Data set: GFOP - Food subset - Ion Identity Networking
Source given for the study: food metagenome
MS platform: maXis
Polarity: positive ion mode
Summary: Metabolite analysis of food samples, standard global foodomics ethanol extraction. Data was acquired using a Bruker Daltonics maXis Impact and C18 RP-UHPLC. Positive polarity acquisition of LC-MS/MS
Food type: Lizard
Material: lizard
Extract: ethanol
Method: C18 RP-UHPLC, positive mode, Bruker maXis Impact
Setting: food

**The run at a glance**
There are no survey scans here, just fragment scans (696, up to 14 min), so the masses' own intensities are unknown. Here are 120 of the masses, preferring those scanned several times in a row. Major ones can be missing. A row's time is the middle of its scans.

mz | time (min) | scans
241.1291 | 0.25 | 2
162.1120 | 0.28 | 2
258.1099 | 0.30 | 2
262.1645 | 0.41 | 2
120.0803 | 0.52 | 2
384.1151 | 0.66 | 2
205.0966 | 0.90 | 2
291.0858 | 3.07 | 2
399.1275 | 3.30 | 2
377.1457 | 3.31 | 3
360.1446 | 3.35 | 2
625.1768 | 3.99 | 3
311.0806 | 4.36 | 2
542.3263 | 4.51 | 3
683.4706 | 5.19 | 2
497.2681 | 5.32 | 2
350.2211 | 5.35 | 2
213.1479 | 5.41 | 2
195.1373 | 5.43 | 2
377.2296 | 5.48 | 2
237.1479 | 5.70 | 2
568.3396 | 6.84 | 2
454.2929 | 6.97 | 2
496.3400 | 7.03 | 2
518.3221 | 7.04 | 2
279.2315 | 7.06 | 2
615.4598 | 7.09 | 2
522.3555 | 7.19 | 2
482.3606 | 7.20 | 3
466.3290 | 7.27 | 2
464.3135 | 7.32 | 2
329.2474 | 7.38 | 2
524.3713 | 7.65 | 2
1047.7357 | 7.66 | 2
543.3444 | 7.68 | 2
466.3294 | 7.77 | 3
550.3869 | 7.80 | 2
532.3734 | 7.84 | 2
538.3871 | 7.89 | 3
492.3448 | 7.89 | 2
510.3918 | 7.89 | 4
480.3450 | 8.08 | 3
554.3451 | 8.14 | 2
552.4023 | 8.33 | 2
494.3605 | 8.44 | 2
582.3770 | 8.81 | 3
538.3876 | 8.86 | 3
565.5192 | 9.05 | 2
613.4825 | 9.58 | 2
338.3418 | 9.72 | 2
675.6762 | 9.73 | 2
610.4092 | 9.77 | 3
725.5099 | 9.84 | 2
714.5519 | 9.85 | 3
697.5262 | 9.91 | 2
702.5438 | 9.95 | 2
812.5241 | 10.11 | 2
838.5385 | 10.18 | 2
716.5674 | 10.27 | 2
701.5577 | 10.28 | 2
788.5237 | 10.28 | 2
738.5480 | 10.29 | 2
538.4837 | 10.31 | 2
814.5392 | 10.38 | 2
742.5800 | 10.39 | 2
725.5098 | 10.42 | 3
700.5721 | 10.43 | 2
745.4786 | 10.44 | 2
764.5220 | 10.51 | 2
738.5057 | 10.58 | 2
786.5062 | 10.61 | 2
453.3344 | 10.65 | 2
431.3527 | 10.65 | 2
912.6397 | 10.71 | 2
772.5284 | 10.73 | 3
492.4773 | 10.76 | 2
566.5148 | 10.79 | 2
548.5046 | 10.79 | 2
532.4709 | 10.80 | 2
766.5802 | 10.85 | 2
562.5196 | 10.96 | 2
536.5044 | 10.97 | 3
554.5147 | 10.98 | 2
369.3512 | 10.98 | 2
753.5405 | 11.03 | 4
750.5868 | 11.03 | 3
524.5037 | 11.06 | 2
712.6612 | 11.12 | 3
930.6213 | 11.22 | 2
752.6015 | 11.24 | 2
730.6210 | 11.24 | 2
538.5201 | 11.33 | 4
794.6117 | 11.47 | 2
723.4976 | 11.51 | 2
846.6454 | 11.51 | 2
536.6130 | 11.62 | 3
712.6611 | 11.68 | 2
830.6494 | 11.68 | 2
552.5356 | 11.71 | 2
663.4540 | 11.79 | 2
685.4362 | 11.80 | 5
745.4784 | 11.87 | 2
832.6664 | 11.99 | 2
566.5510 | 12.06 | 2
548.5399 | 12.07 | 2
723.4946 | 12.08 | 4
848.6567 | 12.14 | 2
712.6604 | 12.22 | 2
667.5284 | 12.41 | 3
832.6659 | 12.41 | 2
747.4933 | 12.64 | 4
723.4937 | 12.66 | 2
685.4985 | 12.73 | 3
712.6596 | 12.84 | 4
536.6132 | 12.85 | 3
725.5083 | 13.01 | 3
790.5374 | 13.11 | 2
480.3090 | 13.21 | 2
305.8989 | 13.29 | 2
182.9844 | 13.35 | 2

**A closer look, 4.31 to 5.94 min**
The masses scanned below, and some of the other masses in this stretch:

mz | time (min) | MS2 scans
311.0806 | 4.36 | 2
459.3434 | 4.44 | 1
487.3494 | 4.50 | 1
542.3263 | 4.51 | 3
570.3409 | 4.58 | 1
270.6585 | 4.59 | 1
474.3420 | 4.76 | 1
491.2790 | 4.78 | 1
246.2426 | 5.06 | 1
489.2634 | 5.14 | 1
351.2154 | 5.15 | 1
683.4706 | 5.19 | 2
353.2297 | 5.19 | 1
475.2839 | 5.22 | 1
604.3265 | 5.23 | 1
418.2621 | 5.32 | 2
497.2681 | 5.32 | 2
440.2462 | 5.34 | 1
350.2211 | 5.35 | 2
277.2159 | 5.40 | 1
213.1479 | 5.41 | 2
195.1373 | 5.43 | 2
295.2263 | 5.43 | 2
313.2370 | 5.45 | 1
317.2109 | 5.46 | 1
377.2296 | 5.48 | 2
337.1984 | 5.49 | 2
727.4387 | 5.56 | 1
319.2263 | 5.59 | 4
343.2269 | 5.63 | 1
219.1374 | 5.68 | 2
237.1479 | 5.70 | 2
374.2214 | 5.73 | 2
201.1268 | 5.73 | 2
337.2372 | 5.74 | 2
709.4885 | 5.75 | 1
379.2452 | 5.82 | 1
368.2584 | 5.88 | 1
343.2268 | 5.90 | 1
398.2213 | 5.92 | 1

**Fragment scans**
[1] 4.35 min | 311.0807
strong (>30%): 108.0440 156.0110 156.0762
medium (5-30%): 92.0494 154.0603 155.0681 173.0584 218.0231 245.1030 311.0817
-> [M+H]+ of C12H14N4O4S, probably Sulfadimethoxine, COc1cc(NS(=O)(=O)c2ccc(N)cc2)nc(OC)n1. Estimated probability 0.79. Likely class: Benzene and substituted derivatives.
Fragment ions:
m/z 92.0494 C6H6N+ from *c1ccc(N)cc1
m/z 108.0440 C6H6NO+
m/z 154.0603 C6H8N3O2+ from *Nc1cc(OC)nc(OC)n1
m/z 156.0110 C6H6NO2S+ from *S(=O)(=O)c1ccc(N)cc1
m/z 156.0762 C6H10N3O2+ from *Nc1cc(OC)nc(OC)n1
m/z 218.0231 C6H8N3O4S+ from *S(=O)(=O)Nc1cc(OC)nc(OC)n1
m/z 245.1030 C12H13N4O2+
m/z 311.0817 C12H15N4O4S+ precursor
Structure candidates for C12H14N4O4S [M+H]+, most likely first:
Sulfadimethoxine, COc1cc(NS(=O)(=O)c2ccc(N)cc2)nc(OC)n1 (79%)
sulphamoprine, COc1cc(OC)nc(NS(=O)(=O)c2ccc(N)cc2)n1 (9%)
Sulfadoxine, COc1ncnc(NS(=O)(=O)c2ccc(N)cc2)c1OC (5%)
not listed (7%)

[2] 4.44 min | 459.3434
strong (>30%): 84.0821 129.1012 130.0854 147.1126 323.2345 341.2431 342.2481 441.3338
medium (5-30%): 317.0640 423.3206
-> Candidate ion formulas, none certain: C25H43N6O2+, score 0.09. Losses from the precursor: 2 H2O to 423.3206. Fragments with one fitting formula: 147.1126 C6H15N2O2+.

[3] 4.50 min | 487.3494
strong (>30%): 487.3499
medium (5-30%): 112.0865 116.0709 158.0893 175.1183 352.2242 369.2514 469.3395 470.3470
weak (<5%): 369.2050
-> C24H47N4O6+; most likely C24H46N4O6 as [M+H]+. No structure assigned. Estimated probability 0.94. Likely class: Carboxylic acids and derivatives.
Fragment ions:
m/z 112.0865 C5H10N3+
m/z 116.0709 C5H10NO2+
m/z 175.1183 C6H15N4O2+
m/z 352.2242 C20H32O5+•
m/z 369.2514 C23H33N2O2+
m/z 470.3470 C24H46N4O5+•
m/z 487.3499 C24H47N4O6+ precursor

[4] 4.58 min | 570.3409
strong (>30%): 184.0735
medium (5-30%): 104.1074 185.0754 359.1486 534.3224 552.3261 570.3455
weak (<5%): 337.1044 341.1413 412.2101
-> A weak lead: LPC 18:1;O3, C26H52NO10P, [M+H]+. Estimated probability 0.90.
Fragment ions:
m/z 104.1074 C5H14NO+
m/z 184.0735 C5H15NO4P+
m/z 412.2101 C17H35NO8P+
m/z 552.3261 C26H51NO9P+

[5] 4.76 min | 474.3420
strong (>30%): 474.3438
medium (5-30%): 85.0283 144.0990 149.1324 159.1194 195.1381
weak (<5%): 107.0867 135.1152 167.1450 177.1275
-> Candidate ion formulas, none certain: C25H48NO7+, score 0.34. Fragments with one fitting formula: 149.1324 C11H17+, 85.0283 C4H5O2+.

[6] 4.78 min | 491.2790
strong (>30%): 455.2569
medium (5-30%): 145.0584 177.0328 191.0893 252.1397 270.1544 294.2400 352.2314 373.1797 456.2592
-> Losses from the precursor: 2 H2O to 455.2569.

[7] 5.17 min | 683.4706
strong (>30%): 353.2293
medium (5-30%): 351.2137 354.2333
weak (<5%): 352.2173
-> Best ion formula, uncertain: C36H68NaO10+. Estimated probability 0.52.
Fragment ions:
m/z 351.2137 C18H32NaO5+
m/z 353.2293 C18H34NaO5+

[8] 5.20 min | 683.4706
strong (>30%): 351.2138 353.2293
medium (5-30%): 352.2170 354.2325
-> Best ion formula, uncertain: C36H68NaO10+. Estimated probability 0.52.
Fragment ions:
m/z 351.2138 C18H32NaO5+
m/z 353.2293 C18H34NaO5+

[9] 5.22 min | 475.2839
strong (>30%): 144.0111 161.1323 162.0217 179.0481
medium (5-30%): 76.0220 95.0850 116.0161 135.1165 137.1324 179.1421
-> C23H43N2O6S+; most likely C23H42N2O6S as [M+H]+. No structure assigned. Estimated probability 0.79. Likely class: Carboxylic acids and derivatives.
Fragment ions:
m/z 76.0220 C2H6NS+
m/z 95.0850 C7H11+
m/z 116.0161 C4H6NOS+
m/z 135.1165 C10H15+
m/z 137.1324 C10H17+
m/z 144.0111 C5H6NO2S+
m/z 161.1323 C12H17+
m/z 162.0217 C5H8NO3S+
m/z 179.1421 C12H19O+

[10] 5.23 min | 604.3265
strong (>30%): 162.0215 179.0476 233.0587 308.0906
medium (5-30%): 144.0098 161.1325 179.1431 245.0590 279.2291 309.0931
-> Best ion formula, uncertain: C28H50N3O9S+. Estimated probability 0.69. Likely class: Carboxylic acids and derivatives.
Fragment ions:
m/z 161.1325 C12H17+
m/z 162.0215 C5H8NO3S+
m/z 179.1431 C12H19O+

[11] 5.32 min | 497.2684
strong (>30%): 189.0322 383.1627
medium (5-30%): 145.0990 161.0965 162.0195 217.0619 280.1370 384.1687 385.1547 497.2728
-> Tentatively LTD4, CCCCCC=CCC=CC=CC=CC(SCC(N)C(=O)NCC(=O)O)C(O)CCCC(=O)O or a related isomer (C25H40N2O6S, [M+H]+). Estimated probability 0.58.
Fragment ions:
m/z 161.0965 C11H13O+
m/z 280.1370 C15H22NO2S+
m/z 383.1627 C18H27N2O5S+
m/z 385.1547 C18H27NO6S+•

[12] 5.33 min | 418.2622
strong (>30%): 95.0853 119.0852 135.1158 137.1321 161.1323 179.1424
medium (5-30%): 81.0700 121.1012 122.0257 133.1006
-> C21H40NO5S+; most likely C21H39NO5S as [M+H]+. No structure assigned. Estimated probability 0.96.
Fragment ions:
m/z 81.0700 C6H9+
m/z 95.0853 C7H11+
m/z 119.0852 C9H11+
m/z 121.1012 C9H13+
m/z 122.0257 C3H8NO2S+
m/z 133.1006 C10H13+
m/z 135.1158 C10H15+
m/z 137.1321 C10H17+
m/z 161.1323 C12H17+
m/z 179.1424 C12H19O+

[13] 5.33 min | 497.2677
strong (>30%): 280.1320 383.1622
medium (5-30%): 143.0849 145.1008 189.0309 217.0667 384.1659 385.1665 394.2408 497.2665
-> Fragments with one fitting formula: 145.1008 C11H13+, 143.0849 C11H11+.

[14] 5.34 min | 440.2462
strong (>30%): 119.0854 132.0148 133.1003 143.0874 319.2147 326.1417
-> Best ion formula, uncertain: C21H39NNaO5S+. Another ion of the same compound would help confirm this.

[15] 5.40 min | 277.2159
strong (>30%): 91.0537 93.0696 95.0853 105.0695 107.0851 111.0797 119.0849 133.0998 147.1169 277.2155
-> Composition C18H29O2+; not identified further. Estimated probability 1.00.
Fragment ions:
m/z 91.0537 C7H7+
m/z 93.0696 C7H9+
m/z 95.0853 C7H11+
m/z 105.0695 C8H9+
m/z 107.0851 C8H11+
m/z 111.0797 C7H11O+
m/z 119.0849 C9H11+
m/z 133.0998 C10H13+
m/z 147.1169 C11H15+
m/z 277.2155 C18H29O2+ precursor

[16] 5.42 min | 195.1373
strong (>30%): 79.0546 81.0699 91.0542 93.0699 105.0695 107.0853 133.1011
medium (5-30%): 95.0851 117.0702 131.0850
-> Composition C12H19O2+; not identified further. Estimated probability 1.00.
Fragment ions:
m/z 79.0546 C6H7+
m/z 81.0699 C6H9+
m/z 91.0542 C7H7+
m/z 93.0699 C7H9+
m/z 95.0851 C7H11+
m/z 105.0695 C8H9+
m/z 107.0853 C8H11+
m/z 117.0702 C9H9+
m/z 131.0850 C10H11+
m/z 133.1011 C10H13+

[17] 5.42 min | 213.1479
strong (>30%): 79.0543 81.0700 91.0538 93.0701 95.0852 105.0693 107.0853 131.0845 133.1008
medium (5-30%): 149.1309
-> Composition C12H21O3+; not identified further. Estimated probability 1.00.
Fragment ions:
m/z 79.0543 C6H7+
m/z 81.0700 C6H9+
m/z 91.0538 C7H7+
m/z 93.0701 C7H9+
m/z 95.0852 C7H11+
m/z 105.0693 C8H9+
m/z 107.0853 C8H11+
m/z 131.0845 C10H11+
m/z 133.1008 C10H13+
Structure candidates for C12H22O4 [M+H-H2O]+, most likely first:
Dodecanedioic acid, O=C(O)CCCCCCCCCCC(=O)O (13%)
not listed (87%)

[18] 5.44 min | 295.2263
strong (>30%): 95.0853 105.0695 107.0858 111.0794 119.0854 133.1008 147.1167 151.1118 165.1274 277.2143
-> Composition C18H31O3+; not identified further. Estimated probability 1.00.
Fragment ions:
m/z 95.0853 C7H11+
m/z 105.0695 C8H9+
m/z 107.0858 C8H11+
m/z 111.0794 C7H11O+
m/z 119.0854 C9H11+
m/z 133.1008 C10H13+
m/z 147.1167 C11H15+
m/z 151.1118 C10H15O+
m/z 165.1274 C11H17O+
m/z 277.2143 C18H29O2+

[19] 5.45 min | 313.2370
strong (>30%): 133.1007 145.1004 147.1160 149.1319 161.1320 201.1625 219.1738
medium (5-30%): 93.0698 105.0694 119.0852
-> Composition C18H33O4+; not identified further. Estimated probability 0.93.
Fragment ions:
m/z 93.0698 C7H9+
m/z 105.0694 C8H9+
m/z 119.0852 C9H11+
m/z 133.1007 C10H13+
m/z 145.1004 C11H13+
m/z 147.1160 C11H15+
m/z 149.1319 C11H17+
m/z 161.1320 C12H17+
m/z 201.1625 C15H21+
m/z 219.1738 C15H23O+

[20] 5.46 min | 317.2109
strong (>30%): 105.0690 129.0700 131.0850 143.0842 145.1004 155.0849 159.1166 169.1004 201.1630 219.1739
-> Composition C20H29O3+; not identified further. Estimated probability 0.99.
Fragment ions:
m/z 105.0690 C8H9+
m/z 129.0700 C10H9+
m/z 131.0850 C10H11+
m/z 143.0842 C11H11+
m/z 145.1004 C11H13+
m/z 155.0849 C12H11+
m/z 159.1166 C12H15+
m/z 169.1004 C13H13+
m/z 201.1630 C15H21+
m/z 219.1739 C15H23O+

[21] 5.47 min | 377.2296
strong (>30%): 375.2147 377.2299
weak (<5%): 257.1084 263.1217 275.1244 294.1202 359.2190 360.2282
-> Candidate ion formulas, none certain: C20H34NaO5+, score 0.19.

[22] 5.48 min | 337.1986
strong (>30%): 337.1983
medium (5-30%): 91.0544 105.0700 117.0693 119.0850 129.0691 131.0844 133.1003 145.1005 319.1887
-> Fragments with one fitting formula: 145.1005 C11H13+, 133.1003 C10H13+, 131.0844 C10H11+, 129.0691 C10H9+, 119.0850 C9H11+, 117.0693 C9H9+, 105.0700 C8H9+, 91.0544 C7H7+.

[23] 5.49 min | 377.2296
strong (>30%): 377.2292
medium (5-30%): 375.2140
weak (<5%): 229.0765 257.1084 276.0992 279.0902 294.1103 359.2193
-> Candidate ion formulas, none certain: C20H34NaO5+, score 0.15.

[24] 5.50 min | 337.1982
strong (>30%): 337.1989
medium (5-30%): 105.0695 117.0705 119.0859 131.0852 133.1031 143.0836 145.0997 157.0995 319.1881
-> Fragments with one fitting formula: 131.0852 C10H11+, 105.0695 C8H9+.

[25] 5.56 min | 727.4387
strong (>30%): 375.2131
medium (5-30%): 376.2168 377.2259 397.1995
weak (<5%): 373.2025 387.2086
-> Best ion formula, uncertain: C40H64NaO10+. Estimated probability 0.77.
Fragment ions:
m/z 375.2131 C20H32NaO5+
m/z 377.2259 C29H29+
m/z 397.1995 C24H29O5+

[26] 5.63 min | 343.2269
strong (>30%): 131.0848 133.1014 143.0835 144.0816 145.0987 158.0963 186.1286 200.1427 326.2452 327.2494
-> Best ion formula, uncertain: C22H31O3+. Much of the strong signal is not assigned to this ion.

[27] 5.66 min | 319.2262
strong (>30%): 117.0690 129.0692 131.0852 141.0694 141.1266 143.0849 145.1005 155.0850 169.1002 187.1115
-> Composition C20H31O3+; not identified further. Estimated probability 1.00.
Fragment ions:
m/z 117.0690 C9H9+
m/z 129.0692 C10H9+
m/z 131.0852 C10H11+
m/z 141.0694 C11H9+
m/z 141.1266 C9H17O+
m/z 143.0849 C11H11+
m/z 145.1005 C11H13+
m/z 155.0850 C12H11+
m/z 169.1002 C13H13+
m/z 187.1115 C13H15O+
Structure candidates for C20H32O4 [M+H-H2O]+, most likely first:
CCCCCC(=O)CC1C(O)CC2CC(=CCCCC(=O)O)CC21 (7%)
Prostaglandin F2-alpha 1,15-lactone, CCCCCC1C=CC2C(O)CC(O)C2CC=CCCCC(=O)O1 (4%)
not listed (89%)

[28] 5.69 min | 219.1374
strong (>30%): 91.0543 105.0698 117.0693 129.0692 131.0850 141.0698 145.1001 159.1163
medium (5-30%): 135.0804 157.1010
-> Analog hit: reynosin | C=C1C(=O)OC2C1CCC1(C)C(O)CCC(=C)C21 | [M+H-H2O]+ | delta -12.0000 | -C. That gives C14H19O2+. The formula is firmer than the structure.
Fragment ions:
m/z 91.0543 C7H7+
m/z 105.0698 C8H9+
m/z 117.0693 C9H9+
m/z 129.0692 C10H9+
m/z 131.0850 C10H11+
m/z 135.0804 C9H11O+
m/z 141.0698 C11H9+
m/z 145.1001 C11H13+
m/z 157.1010 C12H13+
m/z 159.1163 C12H15+

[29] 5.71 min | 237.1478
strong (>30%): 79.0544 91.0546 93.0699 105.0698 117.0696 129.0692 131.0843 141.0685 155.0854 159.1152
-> Composition C14H21O3+; not identified further. Estimated probability 1.00.
Fragment ions:
m/z 79.0544 C6H7+
m/z 91.0546 C7H7+
m/z 93.0699 C7H9+
m/z 105.0698 C8H9+
m/z 117.0696 C9H9+
m/z 129.0692 C10H9+
m/z 131.0843 C10H11+
m/z 141.0685 C11H9+
m/z 155.0854 C12H11+

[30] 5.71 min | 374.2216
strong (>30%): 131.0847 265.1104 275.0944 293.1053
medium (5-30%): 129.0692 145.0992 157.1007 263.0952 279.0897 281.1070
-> Likely metal adduct ion. Estimated probability 0.56.

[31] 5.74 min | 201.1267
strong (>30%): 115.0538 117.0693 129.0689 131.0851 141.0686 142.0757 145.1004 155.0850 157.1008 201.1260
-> Composition C14H17O+; not identified further. Estimated probability 0.99.
Fragment ions:
m/z 115.0538 C9H7+
m/z 117.0693 C9H9+
m/z 129.0689 C10H9+
m/z 131.0851 C10H11+
m/z 141.0686 C11H9+
m/z 145.1004 C11H13+
m/z 155.0850 C12H11+
m/z 157.1008 C12H13+
m/z 201.1260 C14H17O+ precursor

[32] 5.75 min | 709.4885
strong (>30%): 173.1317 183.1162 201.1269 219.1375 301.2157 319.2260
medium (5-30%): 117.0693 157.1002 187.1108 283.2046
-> Best ion formula, uncertain: C40H69O10+. Estimated probability 0.54.
Fragment ions:
m/z 117.0693 C9H9+
m/z 157.1002 C12H13+
m/z 173.1317 C13H17+
m/z 183.1162 C14H15+
m/z 187.1108 C13H15O+
m/z 201.1269 C14H17O+
m/z 219.1375 C14H19O2+
m/z 283.2046 C20H27O+
m/z 301.2157 C20H29O2+
m/z 319.2260 C20H31O3+

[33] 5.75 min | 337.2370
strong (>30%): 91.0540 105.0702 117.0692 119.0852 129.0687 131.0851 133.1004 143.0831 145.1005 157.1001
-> Composition C20H33O4+; not identified further. Estimated probability 1.00.
Fragment ions:
m/z 91.0540 C7H7+
m/z 105.0702 C8H9+
m/z 117.0692 C9H9+
m/z 119.0852 C9H11+
m/z 129.0687 C10H9+
m/z 131.0851 C10H11+
m/z 133.1004 C10H13+
m/z 145.1005 C11H13+
m/z 157.1001 C12H13+

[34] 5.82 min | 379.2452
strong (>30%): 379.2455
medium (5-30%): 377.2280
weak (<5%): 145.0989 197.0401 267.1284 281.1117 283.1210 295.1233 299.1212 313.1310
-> C20H36NaO5+; most likely C20H36O5 as [M+Na]+. No structure assigned.

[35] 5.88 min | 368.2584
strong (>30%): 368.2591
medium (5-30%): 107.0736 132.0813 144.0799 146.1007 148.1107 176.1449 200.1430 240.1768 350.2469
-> Best ion formula, uncertain: C24H34NO2+. Estimated probability 0.76.
Fragment ions:
m/z 107.0736 C7H9N+•
m/z 132.0813 C9H10N+
m/z 144.0799 C10H10N+
m/z 148.1107 C10H14N+
m/z 200.1430 C14H18N+
m/z 350.2469 C24H32NO+
m/z 368.2591 C24H34NO2+ precursor

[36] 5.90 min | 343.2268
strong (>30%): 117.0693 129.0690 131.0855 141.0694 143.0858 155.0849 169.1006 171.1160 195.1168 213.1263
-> Composition C22H31O3+; not identified further. Estimated probability 1.00.
Fragment ions:
m/z 117.0693 C9H9+
m/z 129.0690 C10H9+
m/z 131.0855 C10H11+
m/z 141.0694 C11H9+
m/z 143.0858 C11H11+
m/z 155.0849 C12H11+
m/z 169.1006 C13H13+
m/z 171.1160 C13H15+
m/z 195.1168 C15H15+
m/z 213.1263 C15H17O+

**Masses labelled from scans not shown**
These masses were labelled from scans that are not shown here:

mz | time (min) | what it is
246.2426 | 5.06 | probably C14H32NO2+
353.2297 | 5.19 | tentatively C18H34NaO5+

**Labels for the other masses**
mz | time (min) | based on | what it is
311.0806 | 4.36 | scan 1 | likely Sulfadimethoxine, C12H14N4O4S [M+H]+, often an added standard
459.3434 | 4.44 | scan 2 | not assigned
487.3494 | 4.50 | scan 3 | probably C24H46N4O6 [M+H]+
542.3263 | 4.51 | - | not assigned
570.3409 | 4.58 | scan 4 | tentatively LPC 18:1;O3, C26H52NO10P [M+H]+
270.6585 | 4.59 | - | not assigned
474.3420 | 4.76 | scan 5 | not assigned
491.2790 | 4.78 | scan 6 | not assigned
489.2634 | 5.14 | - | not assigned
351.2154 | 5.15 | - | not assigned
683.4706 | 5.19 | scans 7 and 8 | tentatively C36H68NaO10+
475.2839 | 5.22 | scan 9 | probably C23H42N2O6S [M+H]+
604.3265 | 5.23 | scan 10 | tentatively C28H50N3O9S+
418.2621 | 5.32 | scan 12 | probably C21H39NO5S [M+H]+
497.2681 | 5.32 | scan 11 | tentatively LTD4 or an isomer, C25H40N2O6S [M+H]+
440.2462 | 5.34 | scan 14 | tentatively C21H39NNaO5S+
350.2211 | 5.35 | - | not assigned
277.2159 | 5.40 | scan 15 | C18H29O2+
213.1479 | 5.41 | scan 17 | C12H21O3+
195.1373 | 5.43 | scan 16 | C12H19O2+
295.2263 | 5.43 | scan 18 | C18H31O3+
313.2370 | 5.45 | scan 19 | C18H33O4+
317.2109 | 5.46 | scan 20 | C20H29O3+
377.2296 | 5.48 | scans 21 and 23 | not assigned
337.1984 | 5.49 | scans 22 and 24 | not assigned
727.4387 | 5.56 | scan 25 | tentatively C40H64NaO10+
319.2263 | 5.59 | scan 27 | C20H31O3+
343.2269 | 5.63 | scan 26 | tentatively C22H31O3+ (the spectrum may be mixed)
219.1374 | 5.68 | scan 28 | C14H19O2+
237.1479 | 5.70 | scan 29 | C14H21O3+
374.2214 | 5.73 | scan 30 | probably a metal adduct ion
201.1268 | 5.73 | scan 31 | C14H17O+
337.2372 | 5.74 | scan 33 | C20H33O4+
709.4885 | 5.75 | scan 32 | tentatively C40H69O10+
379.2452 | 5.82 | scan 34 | probably C20H36O5 [M+Na]+
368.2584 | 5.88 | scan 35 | tentatively C24H34NO2+
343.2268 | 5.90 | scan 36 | C22H31O3+
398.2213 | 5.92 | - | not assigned